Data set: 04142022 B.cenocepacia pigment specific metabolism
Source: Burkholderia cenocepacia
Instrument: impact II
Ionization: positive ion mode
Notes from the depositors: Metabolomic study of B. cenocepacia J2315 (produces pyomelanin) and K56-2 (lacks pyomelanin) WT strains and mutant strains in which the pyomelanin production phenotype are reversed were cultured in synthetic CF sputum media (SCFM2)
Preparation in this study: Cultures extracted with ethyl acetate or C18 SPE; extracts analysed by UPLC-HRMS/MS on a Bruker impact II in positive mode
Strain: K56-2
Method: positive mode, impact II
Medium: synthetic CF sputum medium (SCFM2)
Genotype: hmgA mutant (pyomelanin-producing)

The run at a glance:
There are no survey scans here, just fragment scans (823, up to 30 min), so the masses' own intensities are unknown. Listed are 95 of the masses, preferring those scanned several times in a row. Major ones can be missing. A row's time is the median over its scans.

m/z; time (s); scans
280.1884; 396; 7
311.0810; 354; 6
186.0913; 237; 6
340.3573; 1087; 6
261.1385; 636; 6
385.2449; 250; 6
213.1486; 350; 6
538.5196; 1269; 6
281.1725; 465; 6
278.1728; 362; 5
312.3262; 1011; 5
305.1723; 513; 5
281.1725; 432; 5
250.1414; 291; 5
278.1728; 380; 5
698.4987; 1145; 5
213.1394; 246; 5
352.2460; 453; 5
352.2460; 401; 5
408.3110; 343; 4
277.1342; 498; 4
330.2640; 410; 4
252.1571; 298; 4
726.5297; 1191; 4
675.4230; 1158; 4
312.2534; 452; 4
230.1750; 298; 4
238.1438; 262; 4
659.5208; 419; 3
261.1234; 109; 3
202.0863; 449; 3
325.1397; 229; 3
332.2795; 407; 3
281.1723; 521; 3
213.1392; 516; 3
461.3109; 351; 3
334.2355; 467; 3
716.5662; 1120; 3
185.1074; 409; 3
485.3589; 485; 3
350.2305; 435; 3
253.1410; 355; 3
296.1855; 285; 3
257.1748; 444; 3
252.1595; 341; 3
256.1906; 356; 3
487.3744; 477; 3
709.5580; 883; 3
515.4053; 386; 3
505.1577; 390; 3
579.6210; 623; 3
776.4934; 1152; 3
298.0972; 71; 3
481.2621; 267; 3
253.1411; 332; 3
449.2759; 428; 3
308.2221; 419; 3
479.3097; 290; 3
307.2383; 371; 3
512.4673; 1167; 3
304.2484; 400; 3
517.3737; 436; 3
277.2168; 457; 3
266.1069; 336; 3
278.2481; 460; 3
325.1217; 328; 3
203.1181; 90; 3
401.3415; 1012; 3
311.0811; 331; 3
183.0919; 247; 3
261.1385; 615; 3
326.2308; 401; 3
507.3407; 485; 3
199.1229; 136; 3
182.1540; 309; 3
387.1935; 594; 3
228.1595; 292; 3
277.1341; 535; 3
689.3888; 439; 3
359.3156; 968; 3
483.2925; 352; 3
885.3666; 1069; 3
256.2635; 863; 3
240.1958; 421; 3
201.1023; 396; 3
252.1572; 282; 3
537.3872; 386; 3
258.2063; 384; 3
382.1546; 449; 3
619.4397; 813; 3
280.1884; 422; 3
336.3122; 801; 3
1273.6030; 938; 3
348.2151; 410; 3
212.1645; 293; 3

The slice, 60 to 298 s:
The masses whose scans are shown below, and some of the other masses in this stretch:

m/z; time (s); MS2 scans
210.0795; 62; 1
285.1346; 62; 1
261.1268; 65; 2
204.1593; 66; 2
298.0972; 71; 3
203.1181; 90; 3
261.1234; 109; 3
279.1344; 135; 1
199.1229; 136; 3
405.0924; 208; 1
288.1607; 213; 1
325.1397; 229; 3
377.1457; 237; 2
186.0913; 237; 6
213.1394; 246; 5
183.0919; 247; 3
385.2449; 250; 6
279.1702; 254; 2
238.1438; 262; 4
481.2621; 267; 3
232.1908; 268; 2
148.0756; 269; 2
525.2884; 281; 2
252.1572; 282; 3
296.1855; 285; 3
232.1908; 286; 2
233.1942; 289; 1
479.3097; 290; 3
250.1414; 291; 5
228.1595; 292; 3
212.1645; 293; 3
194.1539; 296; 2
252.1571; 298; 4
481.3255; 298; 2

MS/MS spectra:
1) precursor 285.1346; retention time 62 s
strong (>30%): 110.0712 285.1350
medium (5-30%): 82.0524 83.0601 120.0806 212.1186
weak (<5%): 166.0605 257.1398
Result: Likely CYCLO(-HIS-PHE), O=C1NC(Cc2cnc[nH]2)C(=O)NC1Cc1ccccc1 or a close isomer (C15H16N4O2, [M+H]+). (p = 0.71). Class: Carboxylic acids and derivatives.
Peaks:
285.1350 = C15H17N4O2+ precursor
257.1398 = C14H17N4O+ (CO lost)
212.1186 = C13H14N3+ (C2H3NO2 lost)
166.0605 = C7H8N3O2+ (C8H9N lost)
120.0806 = C8H10N+ (C7H7N3O2 lost)
110.0712 = C5H8N3+ (C10H9NO2 lost)
83.0601 = C4H7N2+

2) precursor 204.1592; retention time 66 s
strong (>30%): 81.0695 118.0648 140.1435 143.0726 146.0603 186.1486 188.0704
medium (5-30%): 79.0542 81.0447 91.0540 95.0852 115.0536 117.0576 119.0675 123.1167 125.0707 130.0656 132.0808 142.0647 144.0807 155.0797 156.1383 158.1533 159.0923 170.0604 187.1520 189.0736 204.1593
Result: Likely formula C10H21NO3 ([M+H]+, ion C10H22NO3+). Some main peaks are unassigned, so the spectrum may be mixed.

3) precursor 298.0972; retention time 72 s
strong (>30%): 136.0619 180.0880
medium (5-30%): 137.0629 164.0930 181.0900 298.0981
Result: Likely 5'-methylthioadenosine, CSCC1OC(n2cnc3c(N)ncnc32)C(O)C1O or a close isomer (C11H15N5O3S, [M+H]+). (p = 0.71).
Structure candidates for C11H15N5O3S [M+H]+, most likely first:
5'-methylthioadenosine, CSCC1OC(n2cnc3c(N)ncnc32)C(O)C1O, p=36%
not listed, p=64%
Peaks:
298.0981 = C11H16N5O3S+ precursor
180.0880 = C7H10N5O+ (C4H6O2S lost)
164.0930 = C7H10N5+ (C4H6O3S lost)
136.0619 = C5H6N5+ (C6H10O3S lost)

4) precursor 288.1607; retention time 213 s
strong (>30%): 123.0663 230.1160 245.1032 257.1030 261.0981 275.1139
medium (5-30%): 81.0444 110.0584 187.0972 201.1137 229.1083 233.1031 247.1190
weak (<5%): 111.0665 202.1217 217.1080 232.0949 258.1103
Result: Fragments with one fitting formula: 123.0663 C5H7N4+, 81.0444 C4H5N2+. No formula scored well. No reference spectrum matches.

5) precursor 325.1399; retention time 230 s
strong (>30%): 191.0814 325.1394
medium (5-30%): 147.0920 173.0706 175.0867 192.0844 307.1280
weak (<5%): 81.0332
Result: [M+H]+ of C15H20N2O6, probably Quinoxalinedione + 2Methyl +, Cc1cc2[nH]c(=O)c(=O)n(CC(O)C(O)C(O)CO)c2cc1C. (p = 0.78). Class: Diazanaphthalenes.
Structure candidates for C15H20N2O6 [M+H]+, most likely first:
Quinoxalinedione + 2Methyl +, Cc1cc2[nH]c(=O)c(=O)n(CC(O)C(O)C(O)CO)c2cc1C, p=78%
Cc1cc2[nH]c(=O)c(=O)[nH]c2c(CC(O)C(O)C(O)CO)c1C, p=5%
not listed, p=17%
Peaks:
325.1394 = C15H21N2O6+ precursor
307.1280 = C15H19N2O5+ (H2O lost)
191.0814 = C10H11N2O2+ (C5H10O4 lost)
175.0867 = C10H11N2O+ (C5H10O5 lost)
173.0706 = C10H9N2O+ (C5H12O5 lost)
147.0920 = C9H11N2+ (C6H10O6 lost)
81.0332 = C5H5O+

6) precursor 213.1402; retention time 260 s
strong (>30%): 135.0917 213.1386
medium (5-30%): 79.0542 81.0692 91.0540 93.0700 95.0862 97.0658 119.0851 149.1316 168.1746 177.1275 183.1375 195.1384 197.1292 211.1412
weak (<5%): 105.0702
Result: Fragments with one fitting formula: 135.0917 C8H11N2+, 119.0851 C9H11+, 105.0702 C8H9+, 93.0700 C7H9+, 91.0540 C7H7+, 79.0542 C6H7+. Commonly read as 91.0540 (benzyl or tropylium), though other structures fit. No formula scored well. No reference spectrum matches.

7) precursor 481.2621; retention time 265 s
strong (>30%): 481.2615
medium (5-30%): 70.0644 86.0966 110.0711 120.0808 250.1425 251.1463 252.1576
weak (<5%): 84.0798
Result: Fragments with one fitting formula: 120.0808 C8H10N+, 110.0711 C5H8N3+, 86.0966 C5H12N+. Commonly read as 120.0808 (phenylalanine immonium), 110.0711 (histidine immonium), 86.0966 (leucine or isoleucine immonium), though other structures fit. No formula scored well. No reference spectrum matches.

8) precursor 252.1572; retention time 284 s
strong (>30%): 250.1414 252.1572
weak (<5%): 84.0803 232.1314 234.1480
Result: Composition C12H23NNaO3+; not identified further.

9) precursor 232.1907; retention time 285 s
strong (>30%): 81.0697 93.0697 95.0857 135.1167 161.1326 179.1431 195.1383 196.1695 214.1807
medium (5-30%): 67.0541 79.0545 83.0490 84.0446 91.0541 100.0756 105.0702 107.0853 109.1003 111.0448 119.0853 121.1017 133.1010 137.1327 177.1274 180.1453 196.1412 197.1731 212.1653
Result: Composition C12H26NO3+; not identified further. (p = 0.97).
Peaks:
214.1807 = C12H24NO2+ (H2O lost)
196.1695 = C12H22NO+ (2 H2O lost)
179.1431 = C12H19O+ (2 H2O + NH3 lost)
161.1326 = C12H17+
137.1327 = C10H17+
135.1167 = C10H15+
133.1010 = C10H13+
121.1017 = C9H13+
119.0853 = C9H11+
111.0448 = C6H7O2+
109.1003 = C8H13+
107.0853 = C8H11+
105.0702 = C8H9+
100.0756 = C5H10NO+ (C7H16O2 lost)
95.0857 = C7H11+
93.0697 = C7H9+
91.0541 = C7H7+
84.0446 = C4H6NO+
83.0490 = C5H7O+
81.0697 = C6H9+
79.0545 = C6H7+
67.0541 = C5H7+

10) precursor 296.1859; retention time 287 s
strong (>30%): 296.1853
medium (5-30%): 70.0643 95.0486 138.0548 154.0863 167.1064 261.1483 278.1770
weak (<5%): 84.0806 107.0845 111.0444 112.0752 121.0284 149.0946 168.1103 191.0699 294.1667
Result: Composition C16H26NO4+; not identified further. (p = 0.99).
Peaks:
296.1853 = C16H26NO4+ precursor
261.1483 = C16H21O3+ (H2O + NH3 lost)
167.1064 = C10H15O2+ (C6H11NO2 lost)
154.0863 = C8H12NO2+ (C8H14O2 lost)
138.0548 = C7H8NO2+ (C9H18O2 lost)
121.0284 = C7H5O2+ (C9H21NO2 lost)
112.0752 = C6H10NO+ (C10H16O3 lost)
111.0444 = C6H7O2+ (C10H19NO2 lost)
107.0845 = C8H11+ (C8H15NO4 lost)
95.0486 = C6H7O+
84.0806 = C5H10N+
70.0643 = C4H8N+

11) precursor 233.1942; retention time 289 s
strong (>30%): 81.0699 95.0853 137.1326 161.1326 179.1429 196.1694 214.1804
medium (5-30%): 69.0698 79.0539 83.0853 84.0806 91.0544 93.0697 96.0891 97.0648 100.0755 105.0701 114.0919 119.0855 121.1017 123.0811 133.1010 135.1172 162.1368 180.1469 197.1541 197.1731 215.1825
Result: Composition C12H26NO3+; not identified further. The selected precursor is its M+1 isotope peak. (p = 0.95)

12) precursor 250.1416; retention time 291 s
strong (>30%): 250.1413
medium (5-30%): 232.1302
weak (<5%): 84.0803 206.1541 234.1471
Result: Best ion formula, uncertain: C12H21NNaO3+. (p = 0.63).
Peaks:
250.1413 = C12H21NNaO3+ precursor
232.1302 = C12H19NNaO2+ (H2O lost)
84.0803 = C5H10N+ (C7H11NaO3 lost)

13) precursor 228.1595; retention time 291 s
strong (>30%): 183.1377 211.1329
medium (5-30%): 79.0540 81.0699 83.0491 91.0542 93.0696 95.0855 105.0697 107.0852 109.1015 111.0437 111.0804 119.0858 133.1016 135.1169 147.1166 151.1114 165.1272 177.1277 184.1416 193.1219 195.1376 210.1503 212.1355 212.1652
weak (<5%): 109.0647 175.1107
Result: Composition C12H22NO3+; not identified further. (p = 0.99).
Peaks:
211.1329 = C12H19O3+ (NH3 lost)
193.1219 = C12H17O2+ (H2O + NH3 lost)
183.1377 = C11H19O2+ (CH3NO lost)
175.1107 = C12H15O+ (2 H2O + NH3 lost)
165.1272 = C11H17O+ (CH5NO2 lost)
151.1114 = C10H15O+ (C2H7NO2 lost)
147.1166 = C11H15+
135.1169 = C10H15+ (C2H7NO3 lost)
133.1016 = C10H13+
119.0858 = C9H11+
111.0804 = C7H11O+ (C5H11NO2 lost)
111.0437 = C6H7O2+ (C6H15NO lost)
109.1015 = C8H13+ (C4H9NO3 lost)
109.0647 = C7H9O+ (C5H13NO2 lost)
107.0852 = C8H11+ (C4H11NO3 lost)
105.0697 = C8H9+
95.0855 = C7H11+ (C5H11NO3 lost)
93.0696 = C7H9+ (C5H13NO3 lost)
91.0542 = C7H7+
83.0491 = C5H7O+ (C7H15NO2 lost)
81.0699 = C6H9+ (C6H13NO3 lost)
79.0540 = C6H7+ (C6H15NO3 lost)

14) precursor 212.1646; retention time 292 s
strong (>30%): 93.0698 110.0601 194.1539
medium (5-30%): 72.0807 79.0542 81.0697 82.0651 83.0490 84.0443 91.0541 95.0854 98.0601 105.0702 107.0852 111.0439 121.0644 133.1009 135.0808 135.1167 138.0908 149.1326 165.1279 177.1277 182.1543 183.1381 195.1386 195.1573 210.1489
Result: Composition C12H22NO2+; not identified further. (p = 1.00).
Peaks:
195.1386 = C12H19O2+ (NH3 lost)
194.1539 = C12H20NO+ (H2O lost)
183.1381 = C11H19O2+ (CH3N lost)
182.1543 = C11H20NO+ (CH2O lost)
177.1277 = C12H17O+ (H2O + NH3 lost)
165.1279 = C11H17O+ (CH5NO lost)
149.1326 = C11H17+ (CH5NO2 lost)
138.0908 = C8H12NO+ (C4H10O lost)
135.1167 = C10H15+ (C2H7NO2 lost)
135.0808 = C9H11O+
133.1009 = C10H13+
111.0439 = C6H7O2+ (C6H15N lost)
110.0601 = C6H8NO+ (C6H14O lost)
107.0852 = C8H11+ (C4H11NO2 lost)
105.0702 = C8H9+
98.0601 = C5H8NO+ (C7H14O lost)
95.0854 = C7H11+ (C5H11NO2 lost)
93.0698 = C7H9+ (C5H13NO2 lost)
91.0541 = C7H7+
84.0443 = C4H6NO+ (C8H16O lost)
83.0490 = C5H7O+ (C7H15NO lost)
82.0651 = C5H8N+ (C7H14O2 lost)
81.0697 = C6H9+ (C6H13NO2 lost)
79.0542 = C6H7+ (C6H15NO2 lost)
72.0807 = C4H10N+ (C8H12O2 lost)

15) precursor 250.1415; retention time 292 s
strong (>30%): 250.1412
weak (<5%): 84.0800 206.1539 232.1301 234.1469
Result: Best ion formula, uncertain: C12H21NNaO3+. (p = 0.63).
Peaks:
250.1412 = C12H21NNaO3+ precursor
232.1301 = C12H19NNaO2+ (H2O lost)
84.0800 = C5H10N+ (C7H11NaO3 lost)

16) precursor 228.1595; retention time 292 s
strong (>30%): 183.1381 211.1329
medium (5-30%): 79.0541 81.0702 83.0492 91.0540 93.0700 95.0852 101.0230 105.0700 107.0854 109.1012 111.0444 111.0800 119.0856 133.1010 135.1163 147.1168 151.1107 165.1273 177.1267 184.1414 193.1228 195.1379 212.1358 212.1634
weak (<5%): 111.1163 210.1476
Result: Composition C12H22NO3+; not identified further. (p = 0.99).
Peaks:
211.1329 = C12H19O3+ (NH3 lost)
193.1228 = C12H17O2+ (H2O + NH3 lost)
183.1381 = C11H19O2+ (CH3NO lost)
165.1273 = C11H17O+ (CH5NO2 lost)
151.1107 = C10H15O+ (C2H7NO2 lost)
147.1168 = C11H15+
135.1163 = C10H15+ (C2H7NO3 lost)
133.1010 = C10H13+
119.0856 = C9H11+
111.1163 = C8H15+ (C4H7NO3 lost)
111.0800 = C7H11O+ (C5H11NO2 lost)
111.0444 = C6H7O2+ (C6H15NO lost)
109.1012 = C8H13+ (C4H9NO3 lost)
107.0854 = C8H11+ (C4H11NO3 lost)
105.0700 = C8H9+
101.0230 = C4H5O3+ (C8H17N lost)
95.0852 = C7H11+ (C5H11NO3 lost)
93.0700 = C7H9+ (C5H13NO3 lost)
91.0540 = C7H7+
83.0492 = C5H7O+ (C7H15NO2 lost)
81.0702 = C6H9+ (C6H13NO3 lost)
79.0541 = C6H7+ (C6H15NO3 lost)

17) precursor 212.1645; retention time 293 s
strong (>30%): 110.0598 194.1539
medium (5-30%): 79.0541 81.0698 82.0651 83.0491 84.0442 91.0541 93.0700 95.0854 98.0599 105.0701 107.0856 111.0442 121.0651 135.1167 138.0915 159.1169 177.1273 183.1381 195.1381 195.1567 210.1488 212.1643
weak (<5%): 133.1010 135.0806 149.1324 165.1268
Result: Composition C12H22NO2+; not identified further. (p = 1.00).
Peaks:
212.1643 = C12H22NO2+ precursor
195.1381 = C12H19O2+ (NH3 lost)
194.1539 = C12H20NO+ (H2O lost)
183.1381 = C11H19O2+ (CH3N lost)
177.1273 = C12H17O+ (H2O + NH3 lost)
165.1268 = C11H17O+ (CH5NO lost)
159.1169 = C12H15+ (2 H2O + NH3 lost)
149.1324 = C11H17+ (CH5NO2 lost)
138.0915 = C8H12NO+ (C4H10O lost)
135.1167 = C10H15+ (C2H7NO2 lost)
135.0806 = C9H11O+
133.1010 = C10H13+
111.0442 = C6H7O2+ (C6H15N lost)
110.0598 = C6H8NO+ (C6H14O lost)
107.0856 = C8H11+ (C4H11NO2 lost)
105.0701 = C8H9+
98.0599 = C5H8NO+ (C7H14O lost)
95.0854 = C7H11+ (C5H11NO2 lost)
93.0700 = C7H9+ (C5H13NO2 lost)
91.0541 = C7H7+
84.0442 = C4H6NO+ (C8H16O lost)
83.0491 = C5H7O+ (C7H15NO lost)
82.0651 = C5H8N+ (C7H14O2 lost)
81.0698 = C6H9+ (C6H13NO2 lost)
79.0541 = C6H7+ (C6H15NO2 lost)

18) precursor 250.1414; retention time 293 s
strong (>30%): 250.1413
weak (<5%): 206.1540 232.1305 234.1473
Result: Best ion formula, uncertain: C12H21NNaO3+.

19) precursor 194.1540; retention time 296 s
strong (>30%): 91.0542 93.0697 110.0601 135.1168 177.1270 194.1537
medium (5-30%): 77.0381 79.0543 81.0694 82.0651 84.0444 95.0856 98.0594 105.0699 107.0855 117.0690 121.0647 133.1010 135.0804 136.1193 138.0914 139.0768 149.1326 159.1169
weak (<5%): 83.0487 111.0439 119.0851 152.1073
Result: Composition C12H20NO+; not identified further. (p = 0.99).
Peaks:
194.1537 = C12H20NO+ precursor
177.1270 = C12H17O+ (NH3 lost)
159.1169 = C12H15+ (H2O + NH3 lost)
152.1073 = C9H14NO+ (C3H6 lost)
149.1326 = C11H17+ (CH3NO lost)
138.0914 = C8H12NO+ (C4H8 lost)
135.1168 = C10H15+ (C2H5NO lost)
135.0804 = C9H11O+ (C3H9N lost)
133.1010 = C10H13+ (C2H7NO lost)
121.0647 = C8H9O+ (C4H11N lost)
119.0851 = C9H11+ (C3H9NO lost)
117.0690 = C9H9+
110.0601 = C6H8NO+ (C6H12 lost)
107.0855 = C8H11+ (C4H9NO lost)
105.0699 = C8H9+ (C4H11NO lost)
98.0594 = C5H8NO+ (C7H12 lost)
95.0856 = C7H11+ (C5H9NO lost)
93.0697 = C7H9+ (C5H11NO lost)
91.0542 = C7H7+ (C5H13NO lost)
84.0444 = C4H6NO+ (C8H14 lost)
83.0487 = C5H7O+ (C7H13N lost)
82.0651 = C5H8N+ (C7H12O lost)
81.0694 = C6H9+ (C6H11NO lost)
79.0543 = C6H7+ (C6H13NO lost)
77.0381 = C6H5+ (C6H15NO lost)

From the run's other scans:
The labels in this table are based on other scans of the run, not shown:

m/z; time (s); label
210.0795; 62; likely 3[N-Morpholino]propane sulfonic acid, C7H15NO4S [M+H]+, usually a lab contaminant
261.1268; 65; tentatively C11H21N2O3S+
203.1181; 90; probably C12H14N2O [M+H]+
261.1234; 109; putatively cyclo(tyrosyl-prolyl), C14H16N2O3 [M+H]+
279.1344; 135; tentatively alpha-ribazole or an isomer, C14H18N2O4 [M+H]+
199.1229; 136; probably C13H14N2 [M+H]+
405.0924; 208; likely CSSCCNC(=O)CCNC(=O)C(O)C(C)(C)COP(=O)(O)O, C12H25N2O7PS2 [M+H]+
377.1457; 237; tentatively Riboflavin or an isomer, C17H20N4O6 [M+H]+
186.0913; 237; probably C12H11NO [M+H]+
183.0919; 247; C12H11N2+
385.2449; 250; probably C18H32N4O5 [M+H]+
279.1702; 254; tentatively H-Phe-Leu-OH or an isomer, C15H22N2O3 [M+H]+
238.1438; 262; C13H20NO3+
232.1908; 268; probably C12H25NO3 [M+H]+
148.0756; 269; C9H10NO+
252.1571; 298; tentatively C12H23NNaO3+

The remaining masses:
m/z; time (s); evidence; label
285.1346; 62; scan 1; likely CYCLO(-HIS-PHE) or an isomer, C15H16N4O2 [M+H]+
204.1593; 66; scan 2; probably C10H21NO3 [M+H]+ (the spectrum may be mixed)
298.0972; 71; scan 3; likely 5'-methylthioadenosine or an isomer, C11H15N5O3S [M+H]+
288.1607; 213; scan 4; unknown
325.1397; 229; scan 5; likely Quinoxalinedione + 2Methyl +, C15H20N2O6 [M+H]+
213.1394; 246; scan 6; unknown
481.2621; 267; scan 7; unknown
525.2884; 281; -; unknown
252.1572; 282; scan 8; probably C12H23NNaO3+
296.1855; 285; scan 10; C16H26NO4+
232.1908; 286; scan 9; C12H26NO3+
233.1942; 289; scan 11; perhaps an isotope peak of C12H26NO3+
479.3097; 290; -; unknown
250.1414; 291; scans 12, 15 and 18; tentatively C12H21NNaO3+
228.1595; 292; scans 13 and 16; C12H22NO3+
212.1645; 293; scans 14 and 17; C12H22NO2+
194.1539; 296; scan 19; C12H20NO+
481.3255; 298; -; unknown